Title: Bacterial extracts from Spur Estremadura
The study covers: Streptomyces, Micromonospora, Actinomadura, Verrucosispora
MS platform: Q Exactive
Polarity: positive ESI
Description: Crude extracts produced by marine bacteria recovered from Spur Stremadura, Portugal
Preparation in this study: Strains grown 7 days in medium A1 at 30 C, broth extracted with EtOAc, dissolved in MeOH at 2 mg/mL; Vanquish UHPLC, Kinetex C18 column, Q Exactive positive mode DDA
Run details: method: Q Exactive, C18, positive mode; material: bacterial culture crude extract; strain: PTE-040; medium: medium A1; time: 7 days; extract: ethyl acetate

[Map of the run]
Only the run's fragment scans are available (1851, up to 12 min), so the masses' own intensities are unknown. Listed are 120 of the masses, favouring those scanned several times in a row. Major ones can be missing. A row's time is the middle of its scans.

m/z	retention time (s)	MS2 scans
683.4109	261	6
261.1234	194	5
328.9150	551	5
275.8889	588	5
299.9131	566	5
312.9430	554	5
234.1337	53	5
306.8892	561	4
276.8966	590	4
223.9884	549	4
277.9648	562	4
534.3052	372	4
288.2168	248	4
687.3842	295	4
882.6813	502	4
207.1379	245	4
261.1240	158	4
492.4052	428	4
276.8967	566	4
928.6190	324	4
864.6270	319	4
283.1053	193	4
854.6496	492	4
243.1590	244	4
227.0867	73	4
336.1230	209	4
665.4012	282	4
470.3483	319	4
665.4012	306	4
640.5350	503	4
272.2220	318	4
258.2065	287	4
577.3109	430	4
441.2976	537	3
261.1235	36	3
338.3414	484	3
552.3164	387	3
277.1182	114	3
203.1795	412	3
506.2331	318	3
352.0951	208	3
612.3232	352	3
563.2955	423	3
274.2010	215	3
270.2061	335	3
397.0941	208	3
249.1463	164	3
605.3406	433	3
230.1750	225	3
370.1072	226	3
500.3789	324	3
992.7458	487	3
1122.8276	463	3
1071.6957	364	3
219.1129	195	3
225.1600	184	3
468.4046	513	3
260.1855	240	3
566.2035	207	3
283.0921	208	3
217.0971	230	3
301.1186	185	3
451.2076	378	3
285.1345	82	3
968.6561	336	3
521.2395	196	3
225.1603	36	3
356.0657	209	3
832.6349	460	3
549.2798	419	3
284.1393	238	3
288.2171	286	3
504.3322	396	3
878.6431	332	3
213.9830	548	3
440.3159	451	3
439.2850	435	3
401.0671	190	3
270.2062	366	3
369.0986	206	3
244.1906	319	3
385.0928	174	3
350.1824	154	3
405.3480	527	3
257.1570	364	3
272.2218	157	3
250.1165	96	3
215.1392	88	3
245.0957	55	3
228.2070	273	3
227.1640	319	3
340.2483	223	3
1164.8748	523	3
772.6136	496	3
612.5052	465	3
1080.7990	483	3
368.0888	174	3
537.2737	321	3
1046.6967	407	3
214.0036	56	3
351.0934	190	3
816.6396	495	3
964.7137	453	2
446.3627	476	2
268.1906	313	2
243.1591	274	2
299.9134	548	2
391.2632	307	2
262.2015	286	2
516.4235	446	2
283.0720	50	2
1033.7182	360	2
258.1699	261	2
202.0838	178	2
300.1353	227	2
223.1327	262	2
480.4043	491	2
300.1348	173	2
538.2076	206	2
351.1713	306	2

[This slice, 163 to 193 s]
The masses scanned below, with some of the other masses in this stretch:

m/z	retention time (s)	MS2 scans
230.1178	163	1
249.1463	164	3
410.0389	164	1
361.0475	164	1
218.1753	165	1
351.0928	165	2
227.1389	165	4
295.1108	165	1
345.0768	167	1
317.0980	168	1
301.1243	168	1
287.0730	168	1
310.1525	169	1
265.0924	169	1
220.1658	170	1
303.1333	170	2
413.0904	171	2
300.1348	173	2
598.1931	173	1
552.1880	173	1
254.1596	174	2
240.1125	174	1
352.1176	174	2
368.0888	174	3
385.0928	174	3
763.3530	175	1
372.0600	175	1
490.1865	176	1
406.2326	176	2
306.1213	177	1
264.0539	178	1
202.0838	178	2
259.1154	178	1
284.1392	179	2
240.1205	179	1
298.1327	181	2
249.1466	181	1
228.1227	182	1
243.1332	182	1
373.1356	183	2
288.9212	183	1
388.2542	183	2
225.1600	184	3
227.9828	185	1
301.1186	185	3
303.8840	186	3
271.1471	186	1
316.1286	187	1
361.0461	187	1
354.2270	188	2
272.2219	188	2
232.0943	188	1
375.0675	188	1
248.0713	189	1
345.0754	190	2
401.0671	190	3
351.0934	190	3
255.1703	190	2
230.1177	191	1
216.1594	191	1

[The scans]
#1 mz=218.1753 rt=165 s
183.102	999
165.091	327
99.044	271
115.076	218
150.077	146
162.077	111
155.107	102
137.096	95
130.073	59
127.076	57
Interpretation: Tentative composition C11H24NO3+. Some main peaks are unassigned, so the spectrum may be mixed.

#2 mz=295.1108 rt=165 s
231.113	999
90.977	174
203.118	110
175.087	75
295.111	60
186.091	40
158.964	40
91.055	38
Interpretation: Likely formula C14H18N2O3S ([M+H]+, ion C14H19N2O3S+). Estimated probability 0.91.
Peaks:
  295.111 = precursor
  231.113 = C13H15N2O2+ (loss of CH4OS)
  203.118 = C12H15N2O+ (loss of C2H4O2S)
  186.091 = C12H12NO+
  175.087 = C10H11N2O+

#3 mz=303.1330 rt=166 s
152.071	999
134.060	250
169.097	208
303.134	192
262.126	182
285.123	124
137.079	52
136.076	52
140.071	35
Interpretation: The ion is C16H19N2O4+. Estimated probability 0.97.
Peaks:
  303.134 = precursor
  285.123 = C16H17N2O3+ (loss of H2O)
  169.097 = C8H13N2O2+
  152.071 = C8H10NO2+
  136.076 = C8H10NO+
  134.060 = C8H8NO+

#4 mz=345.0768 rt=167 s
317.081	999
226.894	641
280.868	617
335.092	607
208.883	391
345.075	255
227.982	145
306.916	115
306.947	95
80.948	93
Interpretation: Likely inorganic or metal-containing ion. Estimated probability 0.80.

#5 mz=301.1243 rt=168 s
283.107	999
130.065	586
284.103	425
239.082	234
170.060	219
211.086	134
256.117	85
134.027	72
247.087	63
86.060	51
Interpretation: Small ions: 86.060 C4H8NO+.

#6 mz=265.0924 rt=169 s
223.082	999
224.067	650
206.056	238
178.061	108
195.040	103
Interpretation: Losses from the precursor: C2H2O to 223.082. Formula candidates: C11H13N4O4+, score 0.22.

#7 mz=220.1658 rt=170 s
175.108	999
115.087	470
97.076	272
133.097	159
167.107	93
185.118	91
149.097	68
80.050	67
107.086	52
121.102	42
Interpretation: The ion is C9H22N3O3+. Estimated probability 1.00.
Peaks:
  175.108 = C7H15N2O3+ (loss of C2H7N)
  133.097 = C5H13N2O2+ (loss of C4H9NO)
  115.087 = C5H11N2O+
  107.086 = C8H11+
  97.076 = C5H9N2+
  80.050 = C5H6N+

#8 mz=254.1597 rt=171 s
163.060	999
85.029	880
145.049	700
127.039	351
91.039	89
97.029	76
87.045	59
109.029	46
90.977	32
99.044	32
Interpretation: Likely formula C10H20O6 ([M+NH4]+, ion C10H24NO6+). Some main peaks are unassigned, so the spectrum may be mixed.

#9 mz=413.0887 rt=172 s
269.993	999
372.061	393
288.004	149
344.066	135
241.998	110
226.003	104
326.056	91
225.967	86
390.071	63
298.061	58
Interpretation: Likely iron adduct ion: FeC17H25O8+. Estimated probability 0.71.

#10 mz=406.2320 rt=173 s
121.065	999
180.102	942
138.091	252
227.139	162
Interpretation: Small ions: 138.091 C8H12NO+, 121.065 C8H9O+.

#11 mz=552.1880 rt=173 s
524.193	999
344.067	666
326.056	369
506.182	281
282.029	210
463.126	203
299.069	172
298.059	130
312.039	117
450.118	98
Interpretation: Losses from the precursor: CO to 524.193, CH2O2 to 506.182.

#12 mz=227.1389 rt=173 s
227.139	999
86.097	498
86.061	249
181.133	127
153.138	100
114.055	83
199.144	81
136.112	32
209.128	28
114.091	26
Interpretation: The ion is C11H19N2O3+. Estimated probability 1.00.
Peaks:
  227.139 = precursor
  209.128 = C11H17N2O2+ (loss of H2O)
  199.144 = C10H19N2O2+ (loss of CO)
  181.133 = C10H17N2O+ (loss of CH2O2)
  153.138 = C9H17N2+ (loss of C2H2O3)
  136.112 = C9H14N+ (loss of C2H5NO3)
  114.091 = C6H12NO+
  114.055 = C5H8NO2+
  86.097 = C5H12N+
  86.061 = C4H8NO+

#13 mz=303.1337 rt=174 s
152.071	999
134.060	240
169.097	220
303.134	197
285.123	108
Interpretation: The ion is C16H19N2O4+. Estimated probability 0.97.
Peaks:
  303.134 = precursor
  285.123 = C16H17N2O3+ (loss of H2O)
  169.097 = C8H13N2O2+
  152.071 = C8H10NO2+
  134.060 = C8H8NO+

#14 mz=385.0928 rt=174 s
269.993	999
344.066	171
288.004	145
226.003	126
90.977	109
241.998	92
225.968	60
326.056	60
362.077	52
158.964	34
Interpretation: Likely iron adduct ion: FeC16H25O7+. Estimated probability 0.58.

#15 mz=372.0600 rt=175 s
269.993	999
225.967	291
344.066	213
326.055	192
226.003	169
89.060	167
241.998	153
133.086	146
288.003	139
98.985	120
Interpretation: Losses from the precursor: CO to 344.066, CH2O2 to 326.055, C6H10O4 to 226.003. Small ions: 133.086 C6H13O3+, 89.060 C4H9O2+. Possible markers: 89.060 (polyethylene glycol unit). Formula candidates: C16H16NNaO6P+, score 0.34.

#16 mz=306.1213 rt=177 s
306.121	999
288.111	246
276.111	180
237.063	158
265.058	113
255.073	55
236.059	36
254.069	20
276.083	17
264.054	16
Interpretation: Likely formula C16H17N3O2 ([M+Na]+, ion C16H17N3NaO2+). This ion alone may not settle the call. Estimated probability 0.87.
Peaks:
  306.121 = precursor
  288.111 = C16H15N3NaO+ (loss of H2O)
  276.111 = C15H15N3NaO+ (loss of CH2O)
  237.063 = C12H10N2NaO2+ (loss of C4H7N)

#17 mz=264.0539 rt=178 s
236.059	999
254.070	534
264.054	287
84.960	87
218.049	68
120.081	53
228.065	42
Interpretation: Likely metal adduct ion. Estimated probability 0.55.

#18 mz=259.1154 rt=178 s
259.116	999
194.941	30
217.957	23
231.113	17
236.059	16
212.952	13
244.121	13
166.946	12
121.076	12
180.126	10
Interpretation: Appears at about the same time as scan 8, and the two masses fit one molecule, C10H20O6, as [M+NH4]+ there and [M+Na]+ here. The ion is then C10H20NaO6+.

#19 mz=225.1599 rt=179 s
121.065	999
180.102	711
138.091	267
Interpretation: The ion is C12H21N2O2+. Estimated probability 1.00.
Peaks:
  180.102 = C10H14NO2+ (loss of C2H7N)
  138.091 = C8H12NO+ (loss of C4H9NO)
  121.065 = C8H9O+
Structure candidates for C12H17NO2 [M+NH4]+, most likely first:
  C4 0 N-Acyl Tyramine, CCCC(=O)NCCc1ccc(O)cc1, p=0.20
  none of these, p=0.80

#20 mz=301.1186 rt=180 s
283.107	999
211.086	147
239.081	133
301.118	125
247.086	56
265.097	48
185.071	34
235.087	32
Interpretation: [M+H]+ of C16H16N2O4; best candidate, uncertain: 3,4,5-trihydroxy-1-(9H-pyrido[3,4-b]indol-1-yl)pentan-1-one, O=C(CC(O)C(O)CO)c1nccc2c1[nH]c1ccccc12. Estimated probability 0.64. Likely class: Harmala alkaloids.
Peaks:
  301.118 = precursor
  283.107 = C16H15N2O3+ (loss of H2O)
  265.097 = C16H13N2O2+ (loss of 2 H2O)
  247.086 = C16H11N2O+ (loss of 3 H2O)
  239.081 = C14H11N2O2+ (loss of C2H6O2)
  211.086 = C13H11N2O+ (loss of C3H6O3)
Structure candidates for C16H16N2O4 [M+H]+, most likely first:
  3,4,5-trihydroxy-1-(9H-pyrido[3,4-b]indol-1-yl)pentan-1-one, O=C(CC(O)C(O)CO)c1nccc2c1[nH]c1ccccc12, p=0.64
  3,4,5-trihydroxy-2-(9H-pyrido[3,4-b]indol-1-yl)pentanal, O=CC(c1nccc2c1[nH]c1ccccc12)C(O)C(O)CO, p=0.03
  none of these, p=0.33

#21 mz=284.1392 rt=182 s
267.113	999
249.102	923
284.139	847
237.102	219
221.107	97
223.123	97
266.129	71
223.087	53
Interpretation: Appears at about the same time as scan 16, and together they fit one molecule, C16H17N3O2, as [M+Na]+ there and [M+H]+ here. That would make the ion C16H18N3O2+.
Peaks:
  284.139 = precursor
  267.113 = C16H15N2O2+ (loss of NH3)
  266.129 = C16H16N3O+ (loss of H2O)
  249.102 = C16H13N2O+ (loss of H2O + NH3)
  237.102 = C15H13N2O+ (loss of CH5NO)
  223.123 = C15H15N2+ (loss of CH3NO2)
  223.087 = C14H11N2O+ (loss of C2H7NO)
  221.107 = C15H13N2+ (loss of CH5NO2)

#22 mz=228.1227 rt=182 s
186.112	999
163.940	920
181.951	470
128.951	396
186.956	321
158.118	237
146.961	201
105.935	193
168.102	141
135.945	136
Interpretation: Tentative composition C11H18NO4+. Some main peaks are unassigned, so the spectrum may be mixed.

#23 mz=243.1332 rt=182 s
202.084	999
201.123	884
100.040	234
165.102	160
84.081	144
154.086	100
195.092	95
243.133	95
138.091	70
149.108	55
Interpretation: [M+H]+ of C11H18N2O4; best candidate, uncertain: UNII-73HDP58ZFK, CC(=O)N(O)CCCCCN1C(=O)CCC1=O. Estimated probability 0.63.
Peaks:
  243.133 = precursor
  201.123 = C9H17N2O3+ (loss of C2H2O)
  165.102 = C9H13N2O+ (loss of C2H6O3)
  154.086 = C8H12NO2+ (loss of C3H7NO2)
  149.108 = C9H13N2+ (loss of C2H6O4)
  138.091 = C8H12NO+
  100.040 = C4H6NO2+
  84.081 = C5H10N+
Structure candidates for C11H18N2O4 [M+H]+, most likely first:
  UNII-73HDP58ZFK, CC(=O)N(O)CCCCCN1C(=O)CCC1=O, p=0.63
  none of these, p=0.37

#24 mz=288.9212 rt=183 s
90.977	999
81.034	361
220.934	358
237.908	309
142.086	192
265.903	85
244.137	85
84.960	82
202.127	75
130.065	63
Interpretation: Likely inorganic or metal-containing ion. Estimated probability 0.80.

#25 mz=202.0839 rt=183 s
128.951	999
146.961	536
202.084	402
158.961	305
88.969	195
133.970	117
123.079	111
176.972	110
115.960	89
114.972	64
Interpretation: Likely inorganic or metal-containing ion. Estimated probability 0.80.

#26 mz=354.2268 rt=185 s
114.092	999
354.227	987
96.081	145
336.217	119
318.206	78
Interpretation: Likely formula C19H31NO5 ([M+H]+, ion C19H32NO5+). Estimated probability 0.73.
Peaks:
  354.227 = precursor
  336.217 = C19H30NO4+ (loss of H2O)
  318.206 = C19H28NO3+ (loss of 2 H2O)
  114.092 = C6H12NO+
  96.081 = C6H10N+

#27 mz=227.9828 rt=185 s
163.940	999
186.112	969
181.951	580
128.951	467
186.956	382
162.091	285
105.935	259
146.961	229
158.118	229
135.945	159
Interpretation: Likely inorganic or metal-containing ion. Estimated probability 0.80.

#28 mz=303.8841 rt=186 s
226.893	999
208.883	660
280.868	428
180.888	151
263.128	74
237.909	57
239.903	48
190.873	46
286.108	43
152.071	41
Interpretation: Likely inorganic or metal-containing ion. Estimated probability 0.80.

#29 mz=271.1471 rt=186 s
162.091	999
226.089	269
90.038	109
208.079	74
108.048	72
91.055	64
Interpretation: Tentative composition C16H19N2O2+. Estimated probability 0.60.
Peaks:
  162.091 = C10H12NO+
  91.055 = C7H7+

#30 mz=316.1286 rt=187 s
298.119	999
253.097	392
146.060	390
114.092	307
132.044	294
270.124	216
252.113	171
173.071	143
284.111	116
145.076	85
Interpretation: Likely formula C16H17N3O4 ([M+H]+, ion C16H18N3O4+). Estimated probability 0.97.
Peaks:
  298.119 = C16H16N3O3+ (loss of H2O)
  270.124 = C15H16N3O2+ (loss of CH2O2)
  253.097 = C15H13N2O2+ (loss of CH5NO2)
  252.113 = C15H14N3O+ (loss of CH2O2 + H2O)
  173.071 = C10H9N2O+
  146.060 = C9H8NO+
  145.076 = C9H9N2+
  132.044 = C8H6NO+
  114.092 = C6H12NO+
Structure candidates for C16H17N3O4 [M+H]+, most likely first:
  Asperochramide D, O=C1NC(CC2(O)C(=O)Nc3ccccc32)C(=O)N2CCCC12, p=0.34
  O=C1C2CC3(O)c4cccc(O)c4NC3N2C(=O)C2CCCN12 (in silico), p=0.03
  none of these, p=0.63

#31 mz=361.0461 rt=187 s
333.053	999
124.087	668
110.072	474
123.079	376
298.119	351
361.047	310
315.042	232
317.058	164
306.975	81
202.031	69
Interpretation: Losses from the precursor: CH2O2 to 315.042. Small ions: 124.087 C6H10N3+, 110.072 C5H8N3+. Possible markers: 110.072 (histidine immonium).

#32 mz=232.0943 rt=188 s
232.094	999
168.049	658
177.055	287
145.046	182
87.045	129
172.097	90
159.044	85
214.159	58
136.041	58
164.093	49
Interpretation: The ion is C11H15NNaO3+. This ion alone may not settle the call.

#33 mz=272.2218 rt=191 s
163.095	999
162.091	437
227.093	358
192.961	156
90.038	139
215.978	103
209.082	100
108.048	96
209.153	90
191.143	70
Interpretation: Tentative composition C15H30NO3+. Some main peaks are unassigned, so the spectrum may be mixed.

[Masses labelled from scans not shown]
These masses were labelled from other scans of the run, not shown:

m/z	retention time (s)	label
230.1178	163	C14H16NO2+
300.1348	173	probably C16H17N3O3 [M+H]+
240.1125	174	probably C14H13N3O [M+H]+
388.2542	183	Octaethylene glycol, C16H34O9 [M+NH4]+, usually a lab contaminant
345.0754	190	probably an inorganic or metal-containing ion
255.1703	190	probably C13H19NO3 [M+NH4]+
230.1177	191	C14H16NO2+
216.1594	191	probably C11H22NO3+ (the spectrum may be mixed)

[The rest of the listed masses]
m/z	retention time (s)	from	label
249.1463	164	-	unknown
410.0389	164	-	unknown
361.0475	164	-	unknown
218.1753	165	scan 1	tentatively C11H24NO3+ (the spectrum may be mixed)
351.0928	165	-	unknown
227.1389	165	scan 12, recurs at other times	C11H19N2O3+ (perhaps background, or a peak's tail)
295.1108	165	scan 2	probably C14H18N2O3S [M+H]+
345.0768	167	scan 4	probably an inorganic or metal-containing ion
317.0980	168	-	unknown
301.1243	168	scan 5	unknown
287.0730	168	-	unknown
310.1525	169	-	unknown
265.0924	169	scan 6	unknown
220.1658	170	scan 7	C9H22N3O3+
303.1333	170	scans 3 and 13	C16H19N2O4+
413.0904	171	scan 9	probably an iron adduct ion
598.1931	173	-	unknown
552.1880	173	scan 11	unknown
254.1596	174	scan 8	probably C10H20O6 [M+NH4]+ (the spectrum may be mixed)
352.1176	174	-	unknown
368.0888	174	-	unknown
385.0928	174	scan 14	probably an iron adduct ion
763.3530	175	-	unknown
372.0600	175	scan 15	unknown
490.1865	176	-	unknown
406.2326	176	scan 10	unknown
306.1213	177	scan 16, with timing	probably [M+Na]+ of the molecule that gives 284.1392 (C16H17N3O2)
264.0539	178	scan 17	probably a metal adduct ion
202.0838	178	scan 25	probably an inorganic or metal-containing ion
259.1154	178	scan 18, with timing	probably [M+Na]+ of the molecule that gives 254.1596 (C10H20O6)
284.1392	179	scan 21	probably C16H17N3O2 [M+H]+
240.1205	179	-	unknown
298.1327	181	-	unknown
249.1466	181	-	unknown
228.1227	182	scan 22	tentatively C11H18NO4+ (the spectrum may be mixed)
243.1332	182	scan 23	tentatively UNII-73HDP58ZFK, C11H18N2O4 [M+H]+
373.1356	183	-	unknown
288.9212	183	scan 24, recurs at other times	probably an inorganic or metal-containing ion (perhaps background, or a peak's tail)
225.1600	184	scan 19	C12H21N2O2+
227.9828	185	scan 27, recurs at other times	probably an inorganic or metal-containing ion (perhaps background, or a peak's tail)
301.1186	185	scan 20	tentatively 3,4,5-trihydroxy-1-(9H-pyrido[3,4-b]indol-1-yl)pentan-1-one, C16H16N2O4 [M+H]+
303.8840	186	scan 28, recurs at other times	probably an inorganic or metal-containing ion (perhaps background, or a peak's tail)
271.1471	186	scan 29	tentatively C16H19N2O2+
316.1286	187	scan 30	probably C16H17N3O4 [M+H]+
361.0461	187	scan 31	unknown
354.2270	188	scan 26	probably C19H31NO5 [M+H]+
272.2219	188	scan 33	tentatively C15H30NO3+ (the spectrum may be mixed)
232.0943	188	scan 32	probably C11H15NNaO3+
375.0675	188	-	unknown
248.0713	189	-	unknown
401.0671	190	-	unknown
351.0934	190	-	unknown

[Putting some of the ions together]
- At 174 s, 2 masses probably come from one molecule, C10H20O6: 254.1596 [M+NH4]+ and 259.1154 [M+Na]+.
- At 179 s, 2 masses probably come from one molecule, C16H17N3O2: 284.1392 [M+H]+ and 306.1213 [M+Na]+.